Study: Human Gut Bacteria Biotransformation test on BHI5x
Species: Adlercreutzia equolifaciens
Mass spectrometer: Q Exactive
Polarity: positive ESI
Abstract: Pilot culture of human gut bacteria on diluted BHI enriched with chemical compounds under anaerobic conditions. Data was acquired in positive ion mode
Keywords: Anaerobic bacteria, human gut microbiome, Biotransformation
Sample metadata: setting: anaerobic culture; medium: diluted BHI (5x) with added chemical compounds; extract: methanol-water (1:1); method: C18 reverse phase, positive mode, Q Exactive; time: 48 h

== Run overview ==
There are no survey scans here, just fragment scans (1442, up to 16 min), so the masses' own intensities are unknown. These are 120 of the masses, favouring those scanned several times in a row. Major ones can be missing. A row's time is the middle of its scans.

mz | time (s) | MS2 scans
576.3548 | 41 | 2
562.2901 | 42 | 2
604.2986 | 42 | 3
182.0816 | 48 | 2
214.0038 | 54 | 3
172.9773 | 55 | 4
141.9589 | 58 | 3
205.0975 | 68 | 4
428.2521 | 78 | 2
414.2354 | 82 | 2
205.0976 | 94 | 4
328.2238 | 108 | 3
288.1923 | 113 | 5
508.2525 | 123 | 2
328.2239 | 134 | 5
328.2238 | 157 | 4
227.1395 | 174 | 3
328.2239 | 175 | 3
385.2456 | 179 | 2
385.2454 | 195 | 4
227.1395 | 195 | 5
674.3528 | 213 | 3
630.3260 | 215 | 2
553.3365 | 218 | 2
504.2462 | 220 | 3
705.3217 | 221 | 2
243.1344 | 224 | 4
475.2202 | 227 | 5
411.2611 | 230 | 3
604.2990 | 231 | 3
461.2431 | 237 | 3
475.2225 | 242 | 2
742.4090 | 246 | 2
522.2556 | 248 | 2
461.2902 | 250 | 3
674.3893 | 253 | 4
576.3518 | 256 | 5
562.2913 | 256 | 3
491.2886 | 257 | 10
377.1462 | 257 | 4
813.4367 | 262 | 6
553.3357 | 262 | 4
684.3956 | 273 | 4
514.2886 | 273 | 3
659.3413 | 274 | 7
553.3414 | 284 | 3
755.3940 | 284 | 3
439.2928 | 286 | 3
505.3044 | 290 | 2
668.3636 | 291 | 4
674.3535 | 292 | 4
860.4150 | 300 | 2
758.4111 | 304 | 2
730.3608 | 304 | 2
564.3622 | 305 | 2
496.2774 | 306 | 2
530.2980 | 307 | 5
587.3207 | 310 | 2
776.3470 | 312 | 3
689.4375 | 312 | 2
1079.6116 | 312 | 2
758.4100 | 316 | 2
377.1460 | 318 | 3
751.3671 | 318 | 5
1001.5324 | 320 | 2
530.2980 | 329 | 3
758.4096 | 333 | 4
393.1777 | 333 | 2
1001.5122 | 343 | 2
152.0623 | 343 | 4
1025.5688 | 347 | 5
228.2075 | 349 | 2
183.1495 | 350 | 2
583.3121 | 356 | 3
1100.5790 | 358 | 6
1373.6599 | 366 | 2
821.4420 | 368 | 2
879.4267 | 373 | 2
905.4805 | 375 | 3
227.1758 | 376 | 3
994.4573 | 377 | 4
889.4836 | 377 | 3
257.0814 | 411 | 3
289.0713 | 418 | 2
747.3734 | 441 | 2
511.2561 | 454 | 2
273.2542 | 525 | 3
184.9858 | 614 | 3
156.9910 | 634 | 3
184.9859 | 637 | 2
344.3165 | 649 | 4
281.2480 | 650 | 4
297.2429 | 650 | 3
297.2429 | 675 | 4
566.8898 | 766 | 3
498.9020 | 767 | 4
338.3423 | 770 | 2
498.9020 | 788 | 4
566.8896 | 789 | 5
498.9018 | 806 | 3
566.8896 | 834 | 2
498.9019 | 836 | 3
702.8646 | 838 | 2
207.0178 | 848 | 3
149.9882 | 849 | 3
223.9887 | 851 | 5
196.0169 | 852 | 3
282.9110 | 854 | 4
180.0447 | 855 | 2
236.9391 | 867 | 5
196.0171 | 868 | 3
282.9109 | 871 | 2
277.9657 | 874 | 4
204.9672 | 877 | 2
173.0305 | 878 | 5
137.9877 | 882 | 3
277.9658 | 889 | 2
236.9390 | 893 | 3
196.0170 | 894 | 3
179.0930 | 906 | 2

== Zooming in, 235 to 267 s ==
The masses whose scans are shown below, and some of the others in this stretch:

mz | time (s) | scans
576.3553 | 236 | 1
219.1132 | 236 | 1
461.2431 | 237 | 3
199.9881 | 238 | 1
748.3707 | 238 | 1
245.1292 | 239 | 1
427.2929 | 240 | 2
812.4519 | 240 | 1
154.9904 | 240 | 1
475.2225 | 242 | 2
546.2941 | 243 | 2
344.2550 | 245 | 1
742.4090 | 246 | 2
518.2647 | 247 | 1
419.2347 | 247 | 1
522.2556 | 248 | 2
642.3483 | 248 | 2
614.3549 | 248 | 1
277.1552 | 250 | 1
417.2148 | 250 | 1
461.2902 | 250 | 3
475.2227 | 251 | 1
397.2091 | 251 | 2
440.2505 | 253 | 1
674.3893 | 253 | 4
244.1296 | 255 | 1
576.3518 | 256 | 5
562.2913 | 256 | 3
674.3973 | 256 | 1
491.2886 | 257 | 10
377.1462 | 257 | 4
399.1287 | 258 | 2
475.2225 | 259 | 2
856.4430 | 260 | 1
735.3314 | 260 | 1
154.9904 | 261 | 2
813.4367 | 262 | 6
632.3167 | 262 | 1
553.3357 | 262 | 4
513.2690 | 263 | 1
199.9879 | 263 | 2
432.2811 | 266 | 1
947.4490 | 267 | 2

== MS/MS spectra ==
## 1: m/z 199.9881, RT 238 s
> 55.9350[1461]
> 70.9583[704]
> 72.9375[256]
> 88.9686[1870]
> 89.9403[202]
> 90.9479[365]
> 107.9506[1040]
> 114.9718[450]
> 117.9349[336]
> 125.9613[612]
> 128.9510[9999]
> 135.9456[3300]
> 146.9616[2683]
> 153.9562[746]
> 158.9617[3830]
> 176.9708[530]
Reads as inorganic or metal-containing ion. (p = 0.80)

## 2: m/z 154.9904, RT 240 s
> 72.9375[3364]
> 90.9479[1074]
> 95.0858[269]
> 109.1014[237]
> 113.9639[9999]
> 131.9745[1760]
Reads as inorganic or metal-containing ion. (p = 0.80)

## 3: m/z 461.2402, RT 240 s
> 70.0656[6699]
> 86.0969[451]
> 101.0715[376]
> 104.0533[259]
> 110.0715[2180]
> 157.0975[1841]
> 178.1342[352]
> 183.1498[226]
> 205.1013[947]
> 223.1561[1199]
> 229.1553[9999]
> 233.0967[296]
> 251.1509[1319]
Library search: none. Ranked ion formulas (unconfirmed): C23H33N4O6+ 0.49. Fragments with one fitting formula: 157.0975 C7H13N2O2+, 110.0715 C5H8N3+, 70.0656 C4H8N+. Possible markers: 110.0715 (histidine immonium), 70.0656 (proline immonium).

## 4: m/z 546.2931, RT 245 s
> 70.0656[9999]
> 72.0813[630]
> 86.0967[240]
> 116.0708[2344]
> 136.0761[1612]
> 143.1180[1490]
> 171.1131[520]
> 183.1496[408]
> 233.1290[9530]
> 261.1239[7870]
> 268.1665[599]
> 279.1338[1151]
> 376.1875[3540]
[M+H]+ of C27H39N5O7; a weak lead is CC(N)C(=O)NC(C(=O)N1CCCC1C(=O)NC(Cc1ccc(O)cc1)C(=O)N1CCCC1C(=O)O)C(C)C or something close to it. (p = 0.58). Class: Polypeptides.
Annotated peaks: 376.1875: C19H26N3O5+; 279.1338: C14H19N2O4+; 268.1665: C13H22N3O3+; 261.1239: C14H17N2O3+; 233.1290: C13H17N2O2+; 183.1496: C10H19N2O+; 171.1131: C8H15N2O2+; 143.1180: C7H15N2O+; 136.0761: C8H10NO+; 116.0708: C5H10NO2+; 72.0813: C4H10N+; 70.0656: C4H8N+

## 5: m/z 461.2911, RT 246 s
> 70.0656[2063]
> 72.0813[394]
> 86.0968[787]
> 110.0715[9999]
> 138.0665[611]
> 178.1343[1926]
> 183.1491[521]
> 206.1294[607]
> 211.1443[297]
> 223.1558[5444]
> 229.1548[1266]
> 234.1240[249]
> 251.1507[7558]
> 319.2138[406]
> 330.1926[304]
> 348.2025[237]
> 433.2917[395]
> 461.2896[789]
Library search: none. No confident formula. Fragments with one fitting formula: 138.0665 C6H8N3O+, 110.0715 C5H8N3+, 86.0968 C5H12N+, 70.0656 C4H8N+. Possible markers: 110.0715 (histidine immonium), 70.0656 (proline immonium).

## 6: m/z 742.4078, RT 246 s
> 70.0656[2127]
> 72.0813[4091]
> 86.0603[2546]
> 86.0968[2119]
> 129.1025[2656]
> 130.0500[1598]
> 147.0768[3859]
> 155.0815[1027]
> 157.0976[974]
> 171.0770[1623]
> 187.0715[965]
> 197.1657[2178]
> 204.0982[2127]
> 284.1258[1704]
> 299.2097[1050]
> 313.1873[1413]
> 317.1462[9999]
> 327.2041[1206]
Best ion formula, uncertain: C32H56N9O11+. (p = 0.78).
Annotated peaks: 317.1462: C12H21N4O6+; 284.1258: C13H14N7O+; 204.0982: C7H14N3O4+; 197.1657: C11H21N2O+; 187.0715: C7H11N2O4+; 171.0770: C7H11N2O3+; 157.0976: C7H13N2O2+; 155.0815: C7H11N2O2+; 147.0768: C5H11N2O3+; 130.0500: C5H8NO3+; 129.1025: C6H13N2O+; 86.0968: C5H12N+; 86.0603: C4H8NO+; 72.0813: C4H10N+; 70.0656: C4H8N+

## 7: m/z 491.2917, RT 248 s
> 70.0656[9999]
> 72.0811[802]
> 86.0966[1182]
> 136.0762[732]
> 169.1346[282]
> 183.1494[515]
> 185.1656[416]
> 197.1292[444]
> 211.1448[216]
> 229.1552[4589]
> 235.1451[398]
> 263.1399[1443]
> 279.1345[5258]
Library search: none. Ranked ion formulas (unconfirmed): C30H39N2O4+ 0.88. The first would be C30H38N2O4 as [M+H]+. Under C30H39N2O4+: fragment formulas: 279.1345 C14H19N2O4+, 263.1399 C14H19N2O3+, 229.1552 C11H21N2O3+, 197.1292 C10H17N2O2+, 185.1656 C10H21N2O+, 183.1494 C10H19N2O+, 136.0762 C8H10NO+, 86.0966 C5H12N+, 72.0811 C4H10N+, 70.0656 C4H8N+.

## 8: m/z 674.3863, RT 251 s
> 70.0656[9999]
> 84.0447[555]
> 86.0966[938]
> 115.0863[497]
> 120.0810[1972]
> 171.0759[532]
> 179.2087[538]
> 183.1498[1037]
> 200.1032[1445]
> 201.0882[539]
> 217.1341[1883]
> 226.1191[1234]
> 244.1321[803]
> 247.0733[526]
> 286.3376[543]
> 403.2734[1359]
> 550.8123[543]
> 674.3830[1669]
Best ion formula, uncertain: C33H52N7O8+. A better scan would help confirm this. (p = 0.68).
Annotated peaks: 674.3830: precursor; 247.0733: C13H7N6+; 226.1191: C10H16N3O3+; 217.1341: C13H17N2O+; 200.1032: C8H14N3O3+; 183.1498: C10H19N2O+; 171.0759: C7H11N2O3+; 120.0810: C8H10N+; 115.0863: C5H11N2O+; 86.0966: C5H12N+; 84.0447: C4H6NO+; 70.0656: C4H8N+

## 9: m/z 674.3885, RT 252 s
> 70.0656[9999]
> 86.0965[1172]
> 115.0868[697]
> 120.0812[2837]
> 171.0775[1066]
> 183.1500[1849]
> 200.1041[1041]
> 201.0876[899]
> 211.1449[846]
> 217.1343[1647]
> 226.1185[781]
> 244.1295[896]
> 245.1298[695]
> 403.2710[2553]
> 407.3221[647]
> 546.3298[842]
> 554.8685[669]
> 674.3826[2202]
C33H52N7O8+; most likely C33H51N7O8 as [M+H]+. No structure assigned. A better scan would help confirm this. (p = 0.83).
Annotated peaks: 674.3826: precursor; 546.3298: C28H44N5O6+; 245.1298: C14H17N2O2+; 244.1295: C10H18N3O4+; 226.1185: C10H16N3O3+; 217.1343: C13H17N2O+; 211.1449: C11H19N2O2+; 201.0876: C8H13N2O4+; 200.1041: C8H14N3O3+; 183.1500: C10H19N2O+; 171.0775: C7H11N2O3+; 120.0812: C8H10N+; 115.0868: C5H11N2O+; 86.0965: C5H12N+; 70.0656: C4H8N+

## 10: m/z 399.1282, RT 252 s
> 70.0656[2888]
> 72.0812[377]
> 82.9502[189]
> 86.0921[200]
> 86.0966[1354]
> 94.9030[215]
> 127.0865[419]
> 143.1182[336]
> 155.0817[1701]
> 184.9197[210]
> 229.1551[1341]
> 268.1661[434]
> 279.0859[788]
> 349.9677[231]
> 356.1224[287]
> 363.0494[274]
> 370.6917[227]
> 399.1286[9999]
[M+Na]+ of C17H20N4O6, probably Riboflavin, Cc1cc2nc3c(=O)[nH]c(=O)nc-3n(CC(O)C(O)C(O)CO)c2cc1C. (p = 0.84). Class: Pteridines and derivatives.
Annotated peaks: 399.1286: precursor; 356.1224: C16H19N3NaO5+; 155.0817: C7H11N2O2+; 143.1182: C7H15N2O+; 127.0865: C6H11N2O+; 86.0966: C5H12N+; 72.0812: C4H10N+; 70.0656: C4H8N+
Ranked candidates for C17H20N4O6 [M+Na]+: Riboflavin, Cc1cc2nc3c(=O)[nH]c(=O)nc-3n(CC(O)C(O)C(O)CO)c2cc1C (0.84); none of these (0.16)

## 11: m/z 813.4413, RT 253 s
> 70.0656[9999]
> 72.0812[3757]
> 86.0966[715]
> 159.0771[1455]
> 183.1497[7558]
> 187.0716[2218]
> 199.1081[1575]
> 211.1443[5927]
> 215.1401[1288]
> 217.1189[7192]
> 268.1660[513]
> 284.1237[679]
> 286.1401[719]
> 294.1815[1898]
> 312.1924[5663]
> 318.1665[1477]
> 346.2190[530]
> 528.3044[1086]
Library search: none. No confident formula. Fragments with one fitting formula: 159.0771 C6H11N2O3+, 86.0966 C5H12N+, 72.0812 C4H10N+, 70.0656 C4H8N+. Possible markers: 70.0656 (proline immonium).

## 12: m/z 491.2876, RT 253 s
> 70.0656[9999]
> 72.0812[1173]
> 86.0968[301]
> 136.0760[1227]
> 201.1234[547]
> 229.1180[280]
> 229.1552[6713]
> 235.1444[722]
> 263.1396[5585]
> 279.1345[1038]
C25H39N4O6+; most likely C25H38N4O6 as [M+H]+. No structure assigned. (p = 0.85).
Annotated peaks: 279.1345: C14H19N2O4+; 263.1396: C14H19N2O3+; 235.1444: C13H19N2O2+; 229.1552: C11H21N2O3+; 201.1234: C9H17N2O3+; 136.0760: C8H10NO+; 72.0812: C4H10N+; 70.0656: C4H8N+
Ranked candidates for C25H38N4O6 [M+H]+: tyrosyl-l-valyl-l-prolyl-l-leucine, CC(C)CC(NC(=O)C1CCCN1C(=O)C(NC(=O)C(N)Cc1ccc(O)cc1)C(C)C)C(=O)O (0.18); CCC(C)C(NC(=O)C1CCCN1C(=O)C(NC(=O)C(N)Cc1ccc(O)cc1)C(C)C)C(=O)O (in silico) (0.03); none of these (0.79)

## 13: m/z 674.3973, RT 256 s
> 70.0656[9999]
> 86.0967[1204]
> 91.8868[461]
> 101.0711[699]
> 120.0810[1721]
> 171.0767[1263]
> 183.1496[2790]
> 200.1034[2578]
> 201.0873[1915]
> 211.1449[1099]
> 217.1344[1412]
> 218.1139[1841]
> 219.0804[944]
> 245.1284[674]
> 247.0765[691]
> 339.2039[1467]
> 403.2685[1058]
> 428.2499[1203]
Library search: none. No confident formula. Fragments with one fitting formula: 171.0767 C7H11N2O3+, 120.0810 C8H10N+, 101.0711 C4H9N2O+, 86.0967 C5H12N+, 70.0656 C4H8N+. Possible markers: 120.0810 (phenylalanine immonium), 70.0656 (proline immonium).

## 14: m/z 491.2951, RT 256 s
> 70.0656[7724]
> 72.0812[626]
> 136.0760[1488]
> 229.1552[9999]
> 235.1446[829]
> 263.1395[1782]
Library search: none. Ranked ion formulas (unconfirmed): C27H43N2O4S+ 0.74. The first would be C27H42N2O4S as [M+H]+. Under C27H43N2O4S+: fragment formulas: 263.1395 C14H19N2O3+, 235.1446 C13H19N2O2+, 229.1552 C11H21N2O3+, 136.0760 C8H10NO+, 72.0812 C4H10N+, 70.0656 C4H8N+.

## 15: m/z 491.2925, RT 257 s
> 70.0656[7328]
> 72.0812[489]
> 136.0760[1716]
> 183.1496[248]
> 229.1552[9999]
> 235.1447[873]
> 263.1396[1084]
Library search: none. Ranked ion formulas (unconfirmed): C30H39N2O4+ 0.11. Fragments with one fitting formula: 136.0760 C8H10NO+, 70.0656 C4H8N+. Possible markers: 136.0760 (tyrosine immonium), 70.0656 (proline immonium).

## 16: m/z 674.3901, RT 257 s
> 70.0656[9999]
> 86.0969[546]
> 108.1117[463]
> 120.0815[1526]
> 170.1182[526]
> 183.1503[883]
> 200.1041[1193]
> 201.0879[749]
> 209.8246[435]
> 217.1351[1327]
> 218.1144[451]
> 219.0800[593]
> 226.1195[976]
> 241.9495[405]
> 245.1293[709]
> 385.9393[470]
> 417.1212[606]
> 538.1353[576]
[M+H]+ of C33H51N7O8; a weak lead is CCC(C)C(NC(=O)C(CC(C)C)NC(=O)C1CCCN1C(=O)C(Cc1ccccc1)NC(=O)C(N)CC(N)=O)C(=O)NC(C)C(=O)O or something close to it. (p = 0.51). Class: Polypeptides. A better scan would help confirm this.
Annotated peaks: 245.1293: C14H17N2O2+; 226.1195: C10H16N3O3+; 219.0800: C16H11O+; 200.1041: C8H14N3O3+; 183.1503: C10H19N2O+; 170.1182: C9H16NO2+; 120.0815: C8H10N+; 86.0969: C5H12N+; 70.0656: C4H8N+

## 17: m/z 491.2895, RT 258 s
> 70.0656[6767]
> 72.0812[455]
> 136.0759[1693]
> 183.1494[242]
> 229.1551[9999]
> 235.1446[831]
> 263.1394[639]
Best ion formula, uncertain: C25H39N4O6+. (p = 0.89).
Annotated peaks: 263.1394: C14H19N2O3+; 235.1446: C13H19N2O2+; 229.1551: C11H21N2O3+; 136.0759: C8H10NO+; 72.0812: C4H10N+; 70.0656: C4H8N+

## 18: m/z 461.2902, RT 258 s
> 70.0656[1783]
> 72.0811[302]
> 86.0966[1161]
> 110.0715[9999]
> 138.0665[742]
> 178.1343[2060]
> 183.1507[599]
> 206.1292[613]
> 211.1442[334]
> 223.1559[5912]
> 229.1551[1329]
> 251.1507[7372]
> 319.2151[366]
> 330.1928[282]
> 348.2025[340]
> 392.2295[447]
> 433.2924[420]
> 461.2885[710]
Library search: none. No confident formula. Fragments with one fitting formula: 138.0665 C6H8N3O+, 110.0715 C5H8N3+, 86.0966 C5H12N+, 70.0656 C4H8N+. Possible markers: 110.0715 (histidine immonium), 70.0656 (proline immonium).

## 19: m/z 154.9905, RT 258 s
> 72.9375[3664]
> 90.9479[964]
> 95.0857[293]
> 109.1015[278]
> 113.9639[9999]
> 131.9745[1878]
Reads as inorganic or metal-containing ion. (p = 0.80)

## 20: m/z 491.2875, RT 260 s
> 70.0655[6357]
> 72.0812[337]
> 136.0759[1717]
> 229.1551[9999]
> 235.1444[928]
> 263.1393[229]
Best ion formula, uncertain: C25H39N4O6+. (p = 0.89).
Annotated peaks: 235.1444: C13H19N2O2+; 229.1551: C11H21N2O3+; 136.0759: C8H10NO+; 70.0655: C4H8N+

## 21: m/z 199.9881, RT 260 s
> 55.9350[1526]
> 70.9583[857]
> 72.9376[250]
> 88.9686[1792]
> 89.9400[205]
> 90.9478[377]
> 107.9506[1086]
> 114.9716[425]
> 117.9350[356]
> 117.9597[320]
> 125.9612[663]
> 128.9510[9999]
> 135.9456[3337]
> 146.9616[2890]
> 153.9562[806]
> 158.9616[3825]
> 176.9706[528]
Reads as inorganic or metal-containing ion. (p = 0.80)

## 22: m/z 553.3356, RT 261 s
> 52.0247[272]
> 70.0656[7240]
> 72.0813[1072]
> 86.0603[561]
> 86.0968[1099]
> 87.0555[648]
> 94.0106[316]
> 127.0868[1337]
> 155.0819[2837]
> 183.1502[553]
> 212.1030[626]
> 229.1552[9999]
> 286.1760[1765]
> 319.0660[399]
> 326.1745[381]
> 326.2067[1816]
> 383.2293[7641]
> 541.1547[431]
C26H45N6O7+; most likely C26H44N6O7 as [M+H]+. No structure assigned. (p = 0.90).
Annotated peaks: 383.2293: C18H31N4O5+; 326.2067: C14H26N6O3+•; 286.1760: C13H24N3O4+; 229.1552: C11H21N2O3+; 212.1030: C9H14N3O3+; 183.1502: C10H19N2O+; 155.0819: C7H11N2O2+; 127.0868: C6H11N2O+; 87.0555: C3H7N2O+; 86.0968: C5H12N+; 86.0603: C4H8NO+; 72.0813: C4H10N+; 70.0656: C4H8N+

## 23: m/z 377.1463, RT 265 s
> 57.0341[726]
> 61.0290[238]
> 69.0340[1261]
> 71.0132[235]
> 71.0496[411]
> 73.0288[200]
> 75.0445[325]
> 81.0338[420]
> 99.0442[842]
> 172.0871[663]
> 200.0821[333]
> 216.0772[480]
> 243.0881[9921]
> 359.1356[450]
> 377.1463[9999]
This mass peaks at the same time as that of scan 10, and the two masses fit one molecule, C17H20N4O6, as [M+Na]+ there and [M+H]+ here. Riboflavin, C17H20N4O6, [M+H]+, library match (level 2). SMILES Cc1cc2nc3c(O)nc(=O)nc-3n(CC(O)C(O)C(O)CO)c2cc1C. Compound class: Pteridines and derivatives.
Annotated peaks: 377.1463: precursor; 359.1356: C17H19N4O5+; 243.0881: C12H11N4O2+ (*n1c2nc(=O)nc(O)c-2nc2cc(C)c(C)cc21); 216.0772: C11H10N3O2+; 200.0821: C11H10N3O+; 172.0871: C10H10N3+; 99.0442: C5H7O2+; 81.0338: C5H5O+; 75.0445: C3H7O2+; 73.0288: C3H5O2+; 71.0496: C4H7O+; 71.0132: C3H3O2+; 69.0340: C4H5O+; 61.0290: C2H5O2+; 57.0341: C3H5O+

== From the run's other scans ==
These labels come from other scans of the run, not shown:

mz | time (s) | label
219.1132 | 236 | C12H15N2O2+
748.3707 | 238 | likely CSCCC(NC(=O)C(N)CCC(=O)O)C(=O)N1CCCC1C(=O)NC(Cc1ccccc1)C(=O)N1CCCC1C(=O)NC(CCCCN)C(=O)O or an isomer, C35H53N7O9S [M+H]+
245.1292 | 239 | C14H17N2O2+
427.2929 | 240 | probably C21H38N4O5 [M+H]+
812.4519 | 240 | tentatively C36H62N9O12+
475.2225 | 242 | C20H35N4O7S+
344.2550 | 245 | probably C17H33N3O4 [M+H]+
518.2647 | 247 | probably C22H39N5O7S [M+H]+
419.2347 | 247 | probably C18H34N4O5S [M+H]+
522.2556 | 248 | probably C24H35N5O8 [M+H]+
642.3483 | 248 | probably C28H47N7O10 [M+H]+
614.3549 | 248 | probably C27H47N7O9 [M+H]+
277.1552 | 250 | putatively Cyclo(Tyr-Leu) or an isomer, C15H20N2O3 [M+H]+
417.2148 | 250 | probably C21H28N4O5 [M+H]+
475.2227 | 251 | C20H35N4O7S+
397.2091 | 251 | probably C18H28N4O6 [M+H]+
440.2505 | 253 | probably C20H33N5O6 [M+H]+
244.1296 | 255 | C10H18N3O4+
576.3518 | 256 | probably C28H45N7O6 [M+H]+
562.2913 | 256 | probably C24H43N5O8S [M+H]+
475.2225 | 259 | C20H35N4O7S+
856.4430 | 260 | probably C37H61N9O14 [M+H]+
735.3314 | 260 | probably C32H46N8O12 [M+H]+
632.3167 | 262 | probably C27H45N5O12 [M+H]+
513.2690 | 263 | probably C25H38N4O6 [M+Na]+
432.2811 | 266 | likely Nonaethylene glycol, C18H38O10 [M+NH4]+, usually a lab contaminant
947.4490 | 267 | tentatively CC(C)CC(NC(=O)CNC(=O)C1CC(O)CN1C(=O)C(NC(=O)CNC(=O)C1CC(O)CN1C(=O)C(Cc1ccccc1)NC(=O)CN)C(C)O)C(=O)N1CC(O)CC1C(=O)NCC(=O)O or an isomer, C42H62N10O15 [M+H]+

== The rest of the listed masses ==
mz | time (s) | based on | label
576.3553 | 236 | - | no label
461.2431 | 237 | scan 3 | no label
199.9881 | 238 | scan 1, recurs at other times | probably an inorganic or metal-containing ion (perhaps background, or a peak's tail)
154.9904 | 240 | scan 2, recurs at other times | probably an inorganic or metal-containing ion (perhaps background, or a peak's tail)
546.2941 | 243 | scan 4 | tentatively CC(N)C(=O)NC(C(=O)N1CCCC1C(=O)NC(Cc1ccc(O)cc1)C(=O)N1CCCC1C(=O)O)C(C)C or an isomer, C27H39N5O7 [M+H]+
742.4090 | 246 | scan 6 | tentatively C32H56N9O11+
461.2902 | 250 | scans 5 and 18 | no label
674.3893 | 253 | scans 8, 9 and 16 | tentatively CCC(C)C(NC(=O)C(CC(C)C)NC(=O)C1CCCN1C(=O)C(Cc1ccccc1)NC(=O)C(N)CC(N)=O)C(=O)NC(C)C(=O)O or an isomer, C33H51N7O8 [M+H]+
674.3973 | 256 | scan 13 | no label
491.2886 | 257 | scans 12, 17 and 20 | probably C25H38N4O6 [M+H]+
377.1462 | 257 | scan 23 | putatively Riboflavin, C17H20N4O6 [M+H]+
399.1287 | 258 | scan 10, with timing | probably [M+Na]+ of the molecule that gives 377.1462 (putatively Riboflavin)
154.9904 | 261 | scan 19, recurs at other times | probably an inorganic or metal-containing ion (perhaps background, or a peak's tail)
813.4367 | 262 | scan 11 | no label
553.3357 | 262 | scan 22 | probably C26H44N6O7 [M+H]+
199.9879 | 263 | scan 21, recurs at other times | probably an inorganic or metal-containing ion (perhaps background, or a peak's tail)

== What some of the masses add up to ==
- At 257 s, 2 masses probably come from one molecule, putatively Riboflavin (C17H20N4O6): 377.1462 [M+H]+ and 399.1287 [M+Na]+.